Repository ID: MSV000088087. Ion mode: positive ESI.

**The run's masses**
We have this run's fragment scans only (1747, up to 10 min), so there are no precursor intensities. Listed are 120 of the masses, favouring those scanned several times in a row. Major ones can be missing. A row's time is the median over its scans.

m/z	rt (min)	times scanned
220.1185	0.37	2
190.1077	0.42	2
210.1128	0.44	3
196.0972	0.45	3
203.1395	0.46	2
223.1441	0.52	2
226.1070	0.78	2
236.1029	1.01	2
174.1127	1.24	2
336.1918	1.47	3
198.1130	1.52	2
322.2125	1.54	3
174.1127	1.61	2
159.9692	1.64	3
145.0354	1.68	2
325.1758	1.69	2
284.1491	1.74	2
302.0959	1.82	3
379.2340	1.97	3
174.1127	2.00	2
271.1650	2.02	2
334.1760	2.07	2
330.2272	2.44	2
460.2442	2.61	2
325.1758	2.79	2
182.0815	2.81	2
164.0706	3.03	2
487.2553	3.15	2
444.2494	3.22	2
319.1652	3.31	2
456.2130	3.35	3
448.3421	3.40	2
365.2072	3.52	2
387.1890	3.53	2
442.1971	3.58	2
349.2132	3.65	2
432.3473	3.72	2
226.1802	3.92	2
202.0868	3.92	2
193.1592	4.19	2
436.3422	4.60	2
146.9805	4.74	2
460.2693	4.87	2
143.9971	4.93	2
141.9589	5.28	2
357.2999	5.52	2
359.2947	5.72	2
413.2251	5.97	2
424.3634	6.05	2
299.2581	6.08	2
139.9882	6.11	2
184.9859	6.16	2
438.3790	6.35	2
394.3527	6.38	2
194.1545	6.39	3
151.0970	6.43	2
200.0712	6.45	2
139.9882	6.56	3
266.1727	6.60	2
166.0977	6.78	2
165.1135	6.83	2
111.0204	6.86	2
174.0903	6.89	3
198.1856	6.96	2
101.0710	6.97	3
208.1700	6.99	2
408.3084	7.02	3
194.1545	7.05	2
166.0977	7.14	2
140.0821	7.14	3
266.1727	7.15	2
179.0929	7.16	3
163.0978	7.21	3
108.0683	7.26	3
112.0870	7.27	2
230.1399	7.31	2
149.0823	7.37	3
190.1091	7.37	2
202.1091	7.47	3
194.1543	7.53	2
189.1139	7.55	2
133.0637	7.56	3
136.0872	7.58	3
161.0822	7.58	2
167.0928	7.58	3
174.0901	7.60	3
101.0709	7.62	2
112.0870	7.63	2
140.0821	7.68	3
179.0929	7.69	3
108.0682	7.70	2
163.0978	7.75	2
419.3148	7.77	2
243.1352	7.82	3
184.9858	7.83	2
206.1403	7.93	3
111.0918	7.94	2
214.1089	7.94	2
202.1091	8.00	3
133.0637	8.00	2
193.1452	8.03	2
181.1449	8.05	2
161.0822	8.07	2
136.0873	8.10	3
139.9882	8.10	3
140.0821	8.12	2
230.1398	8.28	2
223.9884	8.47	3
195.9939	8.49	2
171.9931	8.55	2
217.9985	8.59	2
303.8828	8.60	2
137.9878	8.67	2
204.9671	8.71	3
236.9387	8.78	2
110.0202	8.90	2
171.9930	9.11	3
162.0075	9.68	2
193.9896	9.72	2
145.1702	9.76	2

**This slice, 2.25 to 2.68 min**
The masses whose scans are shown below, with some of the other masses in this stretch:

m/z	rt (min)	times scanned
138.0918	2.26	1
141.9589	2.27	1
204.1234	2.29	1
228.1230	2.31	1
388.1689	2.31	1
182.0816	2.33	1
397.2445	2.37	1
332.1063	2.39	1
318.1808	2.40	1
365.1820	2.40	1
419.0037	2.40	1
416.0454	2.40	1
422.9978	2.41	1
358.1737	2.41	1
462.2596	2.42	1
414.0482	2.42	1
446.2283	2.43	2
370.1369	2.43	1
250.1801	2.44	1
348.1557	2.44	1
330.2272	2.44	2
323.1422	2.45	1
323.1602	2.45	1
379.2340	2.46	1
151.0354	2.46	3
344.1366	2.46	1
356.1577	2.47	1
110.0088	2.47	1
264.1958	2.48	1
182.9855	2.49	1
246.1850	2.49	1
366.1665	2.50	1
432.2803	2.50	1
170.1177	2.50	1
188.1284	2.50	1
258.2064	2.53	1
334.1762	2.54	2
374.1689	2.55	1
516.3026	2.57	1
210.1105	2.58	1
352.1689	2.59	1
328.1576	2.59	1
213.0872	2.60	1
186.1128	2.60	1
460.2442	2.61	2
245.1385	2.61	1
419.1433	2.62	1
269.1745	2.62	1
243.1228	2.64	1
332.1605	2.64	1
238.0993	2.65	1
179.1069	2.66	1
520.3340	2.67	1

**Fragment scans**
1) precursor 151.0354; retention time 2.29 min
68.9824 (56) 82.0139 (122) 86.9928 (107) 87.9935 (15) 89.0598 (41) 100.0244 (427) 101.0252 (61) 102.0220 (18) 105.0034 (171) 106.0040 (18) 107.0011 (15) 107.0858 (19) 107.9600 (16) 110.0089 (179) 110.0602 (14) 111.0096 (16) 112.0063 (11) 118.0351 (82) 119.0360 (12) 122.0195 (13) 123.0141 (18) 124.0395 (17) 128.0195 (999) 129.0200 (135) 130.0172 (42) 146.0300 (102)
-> Probably not a sample metabolite as such: magnesium adduct ion, MgC5H7N2O2+.

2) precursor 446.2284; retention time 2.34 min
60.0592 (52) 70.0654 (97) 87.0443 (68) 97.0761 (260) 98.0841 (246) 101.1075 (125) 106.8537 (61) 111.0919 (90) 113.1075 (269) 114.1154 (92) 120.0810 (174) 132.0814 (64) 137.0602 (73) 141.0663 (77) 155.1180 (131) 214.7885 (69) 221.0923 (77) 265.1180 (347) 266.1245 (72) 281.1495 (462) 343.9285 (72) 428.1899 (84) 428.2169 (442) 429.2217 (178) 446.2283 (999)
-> C23H32N3O6+; most likely C23H31N3O6 as [M+H]+. No structure assigned.
Possible structures for C23H31N3O6 [M+H]+ (probability):
  Cc1cccc(CO)c1NC(=O)CN1CC[N+]([O-])(CC(O)COc2ccccc2O)CC1 (in silico), p=0.18
  not listed, p=0.82
Assigned peaks:
  446.2283: precursor
  281.1495: C14H21N2O4+
  265.1180: C13H17N2O4+
  221.0923: C11H13N2O3+
  155.1180: C8H15N2O+
  141.0663: C6H9N2O2+
  137.0602: C8H9O2+
  132.0814: C9H10N+
  120.0810: C8H10N+
  113.1075: C6H13N2+
  111.0919: C6H11N2+
  101.1075: C5H13N2+
  97.0761: C5H9N2+
  87.0443: C4H7O2+
  70.0654: C4H8N+

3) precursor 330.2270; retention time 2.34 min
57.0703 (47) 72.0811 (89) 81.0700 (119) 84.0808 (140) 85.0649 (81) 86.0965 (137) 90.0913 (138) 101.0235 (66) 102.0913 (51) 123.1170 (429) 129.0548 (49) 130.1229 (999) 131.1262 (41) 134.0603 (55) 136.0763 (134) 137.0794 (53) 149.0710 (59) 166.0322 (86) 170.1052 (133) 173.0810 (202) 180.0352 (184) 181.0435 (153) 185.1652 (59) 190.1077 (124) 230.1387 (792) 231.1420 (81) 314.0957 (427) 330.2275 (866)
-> C17H32NO5+; most likely C17H31NO5 as [M+H]+. No structure assigned. This scan alone may not settle the call.
Assigned peaks:
  330.2275: precursor
  230.1387: C11H20NO4+
  190.1077: C8H16NO4+
  173.0810: C8H13O4+
  136.0763: C8H10NO+
  134.0603: C8H8NO+
  130.1229: C7H16NO+
  129.0548: C6H9O3+
  123.1170: C9H15+
  102.0913: C5H12NO+
  101.0235: C4H5O3+
  90.0913: C4H12NO+
  86.0965: C5H12N+
  85.0649: C5H9O+
  84.0808: C5H10N+
  81.0700: C6H9+
  72.0811: C4H10N+
  57.0703: C4H9+

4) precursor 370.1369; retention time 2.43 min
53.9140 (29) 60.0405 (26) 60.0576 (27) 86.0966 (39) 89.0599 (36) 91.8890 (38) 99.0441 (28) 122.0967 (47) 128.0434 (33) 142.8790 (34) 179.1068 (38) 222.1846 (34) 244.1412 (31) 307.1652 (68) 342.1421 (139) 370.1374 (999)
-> C17H21N3NaO5+; most likely C17H21N3O5 as [M+Na]+. No structure assigned. This ion alone may not settle the call.
Assigned peaks:
  370.1374: precursor
  342.1421: C16H21N3NaO4+
  179.1068: C11H15O2+
  122.0967: C8H12N+
  99.0441: C5H7O2+
  86.0966: C5H12N+

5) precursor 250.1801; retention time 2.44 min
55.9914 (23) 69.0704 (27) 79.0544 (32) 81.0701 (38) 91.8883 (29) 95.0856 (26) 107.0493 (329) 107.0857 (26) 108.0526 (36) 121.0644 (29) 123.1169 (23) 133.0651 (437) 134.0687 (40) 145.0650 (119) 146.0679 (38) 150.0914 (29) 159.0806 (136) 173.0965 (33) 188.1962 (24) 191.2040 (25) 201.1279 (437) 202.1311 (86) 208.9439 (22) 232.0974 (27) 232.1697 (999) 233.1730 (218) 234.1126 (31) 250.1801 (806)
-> [M+H]+, C15H23NO2, CNCC(c1ccc(O)cc1)C1(O)CCCCC1, N,O-Didesvenlafaxine [level 2].
Assigned peaks:
  250.1801: precursor
  232.1697: C15H22NO+
  201.1279: C14H17O+
  173.0965: C12H13O+
  150.0914: C9H12NO+
  133.0651: C9H9O+
  121.0644: C8H9O+
  107.0493: C7H7O+
  95.0856: C7H11+
  81.0701: C6H9+
  69.0704: C5H9+

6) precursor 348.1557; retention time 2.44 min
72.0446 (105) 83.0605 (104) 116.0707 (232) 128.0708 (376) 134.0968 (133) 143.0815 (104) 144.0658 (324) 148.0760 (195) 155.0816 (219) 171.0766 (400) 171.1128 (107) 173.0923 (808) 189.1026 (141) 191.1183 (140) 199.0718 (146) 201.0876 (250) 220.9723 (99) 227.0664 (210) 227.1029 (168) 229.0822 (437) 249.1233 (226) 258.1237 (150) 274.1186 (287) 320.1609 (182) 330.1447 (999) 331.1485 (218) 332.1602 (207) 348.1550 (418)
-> Elutes with scan 4, and the two masses fit one molecule, C17H21N3O5, as [M+Na]+ there and [M+H]+ here. That would make the ion C17H22N3O5+.
Assigned peaks:
  348.1550: precursor
  330.1447: C17H20N3O4+
  320.1609: C16H22N3O4+
  274.1186: C14H16N3O3+
  258.1237: C14H16N3O2+
  249.1233: C13H17N2O3+
  229.0822: C9H13N2O5+
  227.1029: C10H15N2O4+
  227.0664: C9H11N2O5+
  201.0876: C8H13N2O4+
  199.0718: C8H11N2O4+
  191.1183: C11H15N2O+
  189.1026: C11H13N2O+
  173.0923: C7H13N2O3+
  171.1128: C8H15N2O2+
  171.0766: C7H11N2O3+
  155.0816: C7H11N2O2+
  148.0760: C9H10NO+
  144.0658: C6H10NO3+
  143.0815: C6H11N2O2+
  134.0968: C9H12N+
  128.0708: C6H10NO2+
  116.0707: C5H10NO2+
  83.0605: C4H7N2+
  72.0446: C3H6NO+

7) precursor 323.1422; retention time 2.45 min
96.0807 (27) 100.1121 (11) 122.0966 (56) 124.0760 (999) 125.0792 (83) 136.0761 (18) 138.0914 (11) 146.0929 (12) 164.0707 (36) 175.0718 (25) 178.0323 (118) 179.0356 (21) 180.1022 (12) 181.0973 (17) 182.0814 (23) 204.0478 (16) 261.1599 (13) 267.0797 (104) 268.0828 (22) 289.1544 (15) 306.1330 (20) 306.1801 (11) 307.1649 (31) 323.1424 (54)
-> Neutral losses: C4H8 to 267.0797. Formula candidates: C16H23N2O3S+ 0.52. If right, neutral C16H22N2O3S, [M+H]+. If C16H23N2O3S+: peaks explained: 267.0797 C12H15N2O3S+, 178.0323 C9H8NOS+, 124.0760 C7H10NO+, 122.0966 C8H12N+.

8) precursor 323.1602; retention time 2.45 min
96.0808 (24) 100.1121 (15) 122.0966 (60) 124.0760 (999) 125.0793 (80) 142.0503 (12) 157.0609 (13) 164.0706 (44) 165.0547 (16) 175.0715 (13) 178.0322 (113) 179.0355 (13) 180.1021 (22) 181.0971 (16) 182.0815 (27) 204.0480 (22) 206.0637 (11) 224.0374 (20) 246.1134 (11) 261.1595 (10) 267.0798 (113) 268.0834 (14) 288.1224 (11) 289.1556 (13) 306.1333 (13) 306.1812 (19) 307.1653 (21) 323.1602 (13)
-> Tentative composition C16H23N2O5+.
Assigned peaks:
  323.1602: precursor
  164.0706: C9H10NO2+
  124.0760: C7H10NO+
  122.0966: C8H12N+

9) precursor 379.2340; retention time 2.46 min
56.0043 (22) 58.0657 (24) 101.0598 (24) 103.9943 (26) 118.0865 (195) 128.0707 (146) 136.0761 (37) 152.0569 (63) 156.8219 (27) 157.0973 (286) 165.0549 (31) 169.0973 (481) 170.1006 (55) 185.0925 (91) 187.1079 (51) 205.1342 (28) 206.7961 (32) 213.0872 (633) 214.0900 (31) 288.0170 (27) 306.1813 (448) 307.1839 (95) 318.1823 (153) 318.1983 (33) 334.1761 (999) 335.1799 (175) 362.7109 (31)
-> C19H31N4O4+; most likely C19H30N4O4 as [M+H]+. No structure assigned.
Assigned peaks:
  334.1761: C17H24N3O4+
  318.1823: C17H24N3O3+
  306.1813: C16H24N3O3+
  213.0872: C9H13N2O4+
  187.1079: C8H15N2O3+
  185.0925: C8H13N2O3+
  169.0973: C8H13N2O2+
  157.0973: C7H13N2O2+
  128.0707: C6H10NO2+
  118.0865: C5H12NO2+

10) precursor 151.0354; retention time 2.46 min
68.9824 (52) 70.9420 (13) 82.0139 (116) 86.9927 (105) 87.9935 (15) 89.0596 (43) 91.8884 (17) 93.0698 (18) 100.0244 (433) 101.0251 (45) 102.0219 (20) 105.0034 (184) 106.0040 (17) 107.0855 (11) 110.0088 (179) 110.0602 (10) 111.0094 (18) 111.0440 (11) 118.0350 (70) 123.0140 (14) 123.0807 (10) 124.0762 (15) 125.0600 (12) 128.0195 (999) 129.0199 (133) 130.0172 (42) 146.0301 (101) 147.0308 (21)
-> Probably not a sample metabolite as such: magnesium adduct ion, MgC5H7N2O2+.

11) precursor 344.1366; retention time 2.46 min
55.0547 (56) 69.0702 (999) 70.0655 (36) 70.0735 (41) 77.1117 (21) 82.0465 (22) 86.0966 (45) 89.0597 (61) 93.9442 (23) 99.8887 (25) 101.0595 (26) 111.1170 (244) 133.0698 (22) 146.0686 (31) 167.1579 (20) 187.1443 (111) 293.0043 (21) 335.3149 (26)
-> Tentative composition C12H26NO8S+. This ion alone may not settle the call.
Assigned peaks:
  111.1170: C8H15+
  89.0597: C4H9O2+
  69.0702: C5H9+
  55.0547: C4H7+

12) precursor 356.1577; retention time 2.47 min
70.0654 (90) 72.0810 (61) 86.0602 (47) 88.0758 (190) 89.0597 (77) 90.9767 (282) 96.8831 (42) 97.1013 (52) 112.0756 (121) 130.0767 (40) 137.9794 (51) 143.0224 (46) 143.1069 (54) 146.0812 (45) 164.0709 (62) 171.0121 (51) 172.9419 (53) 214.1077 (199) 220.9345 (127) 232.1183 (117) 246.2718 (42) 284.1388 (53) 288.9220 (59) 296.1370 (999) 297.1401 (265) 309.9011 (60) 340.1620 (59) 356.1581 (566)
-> C17H23N3NaO4+; most likely C17H23N3O4 as [M+Na]+. No structure assigned. This ion alone may not settle the call.
Assigned peaks:
  356.1581: precursor
  296.1370: C15H19N3NaO2+
  232.1183: C11H17N2NaO2+•
  214.1077: C10H16NO4+
  164.0709: C9H10NO2+
  146.0812: C6H12NO3+
  143.1069: C8H15O2+
  143.0224: C6H4N2NaO+
  137.9794: C3HNNaO4+
  112.0756: C6H10NO+
  97.1013: C7H13+
  88.0758: C4H10NO+
  86.0602: C4H8NO+
  72.0810: C4H10N+
  70.0654: C4H8N+

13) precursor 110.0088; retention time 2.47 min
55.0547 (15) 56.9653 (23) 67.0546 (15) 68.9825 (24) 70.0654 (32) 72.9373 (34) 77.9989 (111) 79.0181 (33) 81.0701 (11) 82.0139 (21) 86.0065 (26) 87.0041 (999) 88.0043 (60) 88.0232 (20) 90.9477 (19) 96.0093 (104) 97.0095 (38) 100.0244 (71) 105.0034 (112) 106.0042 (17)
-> Probably not a sample metabolite as such: magnesium adduct ion, MgC3H4NO2+.

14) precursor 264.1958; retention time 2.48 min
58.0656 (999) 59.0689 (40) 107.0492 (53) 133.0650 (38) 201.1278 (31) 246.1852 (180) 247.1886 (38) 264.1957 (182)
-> Putatively Desvenlafaxine (C16H25NO2, [M+H]+): OC1(C(CN(C)C)c2ccc(O)cc2)CCCCC1.
Assigned peaks:
  264.1957: precursor
  246.1852: C16H24NO+
  201.1278: C14H17O+
  133.0650: C9H9O+
  107.0492: C7H7O+
  58.0656: C3H8N+ dimethyliminium

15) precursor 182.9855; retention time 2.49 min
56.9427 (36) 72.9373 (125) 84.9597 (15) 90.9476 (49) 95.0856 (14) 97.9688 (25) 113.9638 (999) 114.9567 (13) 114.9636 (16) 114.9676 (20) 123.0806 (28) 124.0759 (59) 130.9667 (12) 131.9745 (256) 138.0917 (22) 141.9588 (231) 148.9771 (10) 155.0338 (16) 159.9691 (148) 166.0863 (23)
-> Likely inorganic or metal-containing ion.

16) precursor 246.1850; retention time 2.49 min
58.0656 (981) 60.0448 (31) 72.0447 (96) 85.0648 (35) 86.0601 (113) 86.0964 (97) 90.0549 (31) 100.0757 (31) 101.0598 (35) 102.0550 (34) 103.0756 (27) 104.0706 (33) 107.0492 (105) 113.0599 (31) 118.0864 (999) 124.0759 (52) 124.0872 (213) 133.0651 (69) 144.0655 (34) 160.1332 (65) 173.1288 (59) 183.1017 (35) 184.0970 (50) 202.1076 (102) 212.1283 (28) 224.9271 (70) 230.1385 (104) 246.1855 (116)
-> Tentative composition C16H24NO+.

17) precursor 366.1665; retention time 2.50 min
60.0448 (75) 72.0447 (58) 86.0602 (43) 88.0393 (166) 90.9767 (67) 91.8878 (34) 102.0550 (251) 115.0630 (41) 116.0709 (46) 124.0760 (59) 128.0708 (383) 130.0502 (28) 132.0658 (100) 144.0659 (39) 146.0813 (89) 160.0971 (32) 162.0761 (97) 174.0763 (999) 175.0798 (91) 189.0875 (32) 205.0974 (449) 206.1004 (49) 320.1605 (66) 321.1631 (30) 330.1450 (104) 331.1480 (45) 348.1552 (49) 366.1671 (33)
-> Neutral losses: 2 H2O to 330.1450. Formula candidates: C17H24N3O6+ 0.87. If right, neutral C17H23N3O6, [M+H]+. If C17H24N3O6+: peaks explained: 348.1552 C17H22N3O5+, 330.1450 C17H20N3O4+, 320.1605 C16H22N3O4+, 205.0974 C11H13N2O2+, 174.0763 C7H12NO4+, 162.0761 C6H12NO4+, 146.0813 C6H12NO3+, 132.0658 C5H10NO3+, 128.0708 C6H10NO2+, 124.0760 C7H10NO+, 116.0709 C5H10NO2+, 102.0550 C4H8NO2+, 88.0393 C3H6NO2+, 86.0602 C4H8NO+, 72.0447 C3H6NO+, 60.0448 C2H6NO+.

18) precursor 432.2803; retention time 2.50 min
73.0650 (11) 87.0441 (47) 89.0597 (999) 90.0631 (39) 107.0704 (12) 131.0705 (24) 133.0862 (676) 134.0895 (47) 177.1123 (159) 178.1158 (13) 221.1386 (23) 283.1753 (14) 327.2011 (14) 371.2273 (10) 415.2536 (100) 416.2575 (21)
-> Likely Nonaethylene glycol, OCCOCCOCCOCCOCCOCCOCCOCCOCCO (C18H38O10, [M+NH4]+).
Possible structures for C18H38O10 [M+NH4]+ (probability):
  Nonaethylene glycol, OCCOCCOCCOCCOCCOCCOCCOCCOCCO, p=0.88
  not listed, p=0.12
Assigned peaks:
  415.2536: C18H39O10+
  177.1123: C8H17O4+
  133.0862: C6H13O3+
  89.0597: C4H9O2+
  87.0441: C4H7O2+

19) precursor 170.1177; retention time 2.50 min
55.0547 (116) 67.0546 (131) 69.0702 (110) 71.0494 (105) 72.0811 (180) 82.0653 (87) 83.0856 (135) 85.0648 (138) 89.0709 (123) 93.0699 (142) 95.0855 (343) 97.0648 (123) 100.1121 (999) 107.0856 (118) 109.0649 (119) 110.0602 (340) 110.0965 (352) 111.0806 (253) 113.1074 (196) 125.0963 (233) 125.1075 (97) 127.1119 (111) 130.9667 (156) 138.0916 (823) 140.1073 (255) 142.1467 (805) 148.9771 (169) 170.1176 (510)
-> C9H16NO2+; most likely C9H15NO2 as [M+H]+. No structure assigned.
Assigned peaks:
  170.1176: precursor
  140.1073: C8H14NO+
  138.0916: C8H12NO+
  127.1119: C8H15O+
  125.0963: C8H13O+
  111.0806: C7H11O+
  110.0965: C7H12N+
  110.0602: C6H8NO+
  109.0649: C7H9O+
  107.0856: C8H11+
  100.1121: C6H14N+
  97.0648: C6H9O+
  95.0855: C7H11+
  93.0699: C7H9+
  85.0648: C5H9O+
  83.0856: C6H11+
  82.0653: C5H8N+
  72.0811: C4H10N+
  71.0494: C4H7O+
  69.0702: C5H9+
  67.0546: C5H7+
  55.0547: C4H7+

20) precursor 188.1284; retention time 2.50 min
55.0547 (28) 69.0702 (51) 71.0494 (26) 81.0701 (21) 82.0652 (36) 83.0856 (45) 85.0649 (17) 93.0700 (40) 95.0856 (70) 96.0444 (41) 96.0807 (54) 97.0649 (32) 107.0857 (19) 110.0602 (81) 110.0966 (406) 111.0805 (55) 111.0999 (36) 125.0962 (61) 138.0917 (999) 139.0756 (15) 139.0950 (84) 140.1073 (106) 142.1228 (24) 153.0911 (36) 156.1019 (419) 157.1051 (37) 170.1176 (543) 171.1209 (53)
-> C9H18NO3+; most likely C9H17NO3 as [M+H]+. No structure assigned.
Assigned peaks:
  170.1176: C9H16NO2+
  156.1019: C8H14NO2+
  140.1073: C8H14NO+
  138.0917: C8H12NO+
  125.0962: C8H13O+
  111.0805: C7H11O+
  110.0966: C7H12N+
  110.0602: C6H8NO+
  96.0807: C6H10N+
  96.0444: C5H6NO+
  95.0856: C7H11+
  83.0856: C6H11+
  69.0702: C5H9+

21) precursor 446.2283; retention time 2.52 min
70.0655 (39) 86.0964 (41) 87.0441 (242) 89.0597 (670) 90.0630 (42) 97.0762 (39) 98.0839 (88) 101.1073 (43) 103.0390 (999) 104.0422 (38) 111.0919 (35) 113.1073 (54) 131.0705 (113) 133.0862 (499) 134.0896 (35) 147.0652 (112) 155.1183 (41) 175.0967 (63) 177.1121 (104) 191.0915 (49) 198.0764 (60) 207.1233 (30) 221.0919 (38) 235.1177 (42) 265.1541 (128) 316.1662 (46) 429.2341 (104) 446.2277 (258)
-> C23H32N3O6+; most likely C23H31N3O6 as [M+H]+. No structure assigned. This scan alone may not settle the call.
Possible structures for C23H31N3O6 [M+H]+ (probability):
  Cc1cccc(CO)c1NC(=O)CN1CC[N+]([O-])(CC(O)COc2ccccc2O)CC1 (in silico), p=0.13
  not listed, p=0.87
Assigned peaks:
  446.2277: precursor
  316.1662: C17H22N3O3+
  265.1541: C14H21N2O3+
  235.1177: C10H19O6+
  198.0764: C9H12NO4+
  191.0915: C8H15O5+
  175.0967: C8H15O4+
  155.1183: C8H15N2O+
  147.0652: C6H11O4+
  131.0705: C6H11O3+
  113.1073: C6H13N2+
  103.0390: C4H7O3+
  101.1073: C5H13N2+
  87.0441: C4H7O2+
  86.0964: C5H12N+

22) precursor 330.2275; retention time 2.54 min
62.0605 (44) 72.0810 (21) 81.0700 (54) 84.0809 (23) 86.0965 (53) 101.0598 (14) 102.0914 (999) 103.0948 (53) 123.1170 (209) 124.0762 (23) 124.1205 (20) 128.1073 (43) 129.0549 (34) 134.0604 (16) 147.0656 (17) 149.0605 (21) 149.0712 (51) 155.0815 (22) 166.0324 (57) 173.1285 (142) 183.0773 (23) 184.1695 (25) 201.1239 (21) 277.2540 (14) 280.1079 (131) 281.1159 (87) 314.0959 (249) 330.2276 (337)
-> C17H32NO5+; most likely C17H31NO5 as [M+H]+. No structure assigned.
Possible structures for C17H31NO5 [M+H]+ (probability):
  CCOC(=O)CCC(=O)OC1CC(C)(C)N(CCO)C(C)(C)C1 (in silico), p=0.19
  CCOC(=O)CCC(=O)OC(C)N1C(C)(C)CC(O)CC1(C)C, p=0.06
  not listed, p=0.75
Assigned peaks:
  330.2276: precursor
  128.1073: C7H14NO+
  123.1170: C9H15+
  102.0914: C5H12NO+
  86.0965: C5H12N+
  81.0700: C6H9+
  62.0605: C2H8NO+

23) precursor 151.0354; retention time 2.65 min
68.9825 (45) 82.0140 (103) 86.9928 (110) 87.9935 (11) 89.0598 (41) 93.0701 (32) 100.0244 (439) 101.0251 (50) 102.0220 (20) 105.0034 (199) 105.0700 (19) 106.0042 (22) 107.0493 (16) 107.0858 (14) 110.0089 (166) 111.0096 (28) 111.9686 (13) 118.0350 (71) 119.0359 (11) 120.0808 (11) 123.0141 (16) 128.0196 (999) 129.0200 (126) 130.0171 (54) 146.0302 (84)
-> Probably not a sample metabolite as such: magnesium adduct ion, MgC5H7N2O2+.

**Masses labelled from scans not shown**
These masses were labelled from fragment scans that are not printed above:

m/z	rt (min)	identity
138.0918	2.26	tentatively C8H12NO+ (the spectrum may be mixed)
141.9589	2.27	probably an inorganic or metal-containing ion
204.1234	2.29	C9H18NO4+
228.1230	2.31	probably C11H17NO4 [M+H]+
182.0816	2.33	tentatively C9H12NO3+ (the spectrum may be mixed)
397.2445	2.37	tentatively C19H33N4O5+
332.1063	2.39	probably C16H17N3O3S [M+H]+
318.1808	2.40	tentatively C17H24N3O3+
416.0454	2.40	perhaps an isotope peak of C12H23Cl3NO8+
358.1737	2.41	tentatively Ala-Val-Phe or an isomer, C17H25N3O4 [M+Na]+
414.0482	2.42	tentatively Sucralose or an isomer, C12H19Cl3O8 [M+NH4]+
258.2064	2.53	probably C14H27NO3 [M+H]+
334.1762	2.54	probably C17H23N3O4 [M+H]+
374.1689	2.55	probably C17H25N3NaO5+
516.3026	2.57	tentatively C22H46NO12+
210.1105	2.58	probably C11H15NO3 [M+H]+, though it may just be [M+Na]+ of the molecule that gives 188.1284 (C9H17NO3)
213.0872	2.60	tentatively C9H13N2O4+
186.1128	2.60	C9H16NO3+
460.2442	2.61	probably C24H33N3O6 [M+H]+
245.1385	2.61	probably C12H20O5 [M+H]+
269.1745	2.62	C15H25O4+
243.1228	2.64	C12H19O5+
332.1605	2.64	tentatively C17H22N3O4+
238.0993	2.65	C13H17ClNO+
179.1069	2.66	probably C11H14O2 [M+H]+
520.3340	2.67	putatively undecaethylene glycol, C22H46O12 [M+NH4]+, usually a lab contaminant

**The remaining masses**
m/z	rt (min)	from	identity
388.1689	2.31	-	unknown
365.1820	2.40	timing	probably [M+NH4]+ of the molecule that gives 370.1369 (C17H21N3O5)
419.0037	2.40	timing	probably [M+Na]+ of the molecule that gives 414.0482 (tentatively Sucralose or an isomer)
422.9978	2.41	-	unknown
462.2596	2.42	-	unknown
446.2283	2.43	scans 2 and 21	probably C23H31N3O6 [M+H]+
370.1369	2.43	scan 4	probably C17H21N3O5 [M+Na]+
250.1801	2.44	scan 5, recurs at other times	putatively N,O-Didesvenlafaxine, C15H23NO2 [M+H]+ (perhaps background, or a peak's tail)
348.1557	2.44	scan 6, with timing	probably [M+H]+ of the molecule that gives 370.1369 (C17H21N3O5)
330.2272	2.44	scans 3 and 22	probably C17H31NO5 [M+H]+
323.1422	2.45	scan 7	unknown
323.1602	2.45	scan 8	tentatively C16H23N2O5+
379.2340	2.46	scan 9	probably C19H30N4O4 [M+H]+
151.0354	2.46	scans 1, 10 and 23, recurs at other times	probably a magnesium adduct ion (perhaps background, or a peak's tail)
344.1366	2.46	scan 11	tentatively C12H26NO8S+
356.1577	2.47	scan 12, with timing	probably [M+Na]+ of the molecule that gives 334.1762 (C17H23N3O4)
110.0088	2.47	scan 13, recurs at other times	probably a magnesium adduct ion (perhaps background, or a peak's tail)
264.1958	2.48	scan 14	putatively Desvenlafaxine, C16H25NO2 [M+H]+
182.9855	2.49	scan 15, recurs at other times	probably an inorganic or metal-containing ion (perhaps background, or a peak's tail)
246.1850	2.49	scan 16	tentatively C16H24NO+
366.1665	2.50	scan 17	unknown
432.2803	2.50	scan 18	likely Nonaethylene glycol, C18H38O10 [M+NH4]+, usually a lab contaminant
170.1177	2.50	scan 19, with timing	probably [M+H-H2O]+ of the molecule that gives 188.1284 (C9H17NO3)
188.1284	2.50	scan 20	probably C9H17NO3 [M+H]+
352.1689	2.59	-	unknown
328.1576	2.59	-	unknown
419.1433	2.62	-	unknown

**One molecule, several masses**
- At 2.42 min, 2 masses probably come from one molecule, tentatively Sucralose or an isomer (C12H19Cl3O8): 414.0482 [M+NH4]+ and 419.0037 [M+Na]+.
- At 2.43 min, 3 masses probably come from one molecule, C17H21N3O5: 370.1369 [M+Na]+, 348.1557 [M+H]+ and 365.1820 [M+NH4]+.
- At 2.50 min, 2 masses probably come from one molecule, C9H17NO3: 188.1284 [M+H]+ and 170.1177 [M+H-H2O]+.
- At 2.54 min, 2 masses probably come from one molecule, C17H23N3O4: 334.1762 [M+H]+ and 356.1577 [M+Na]+.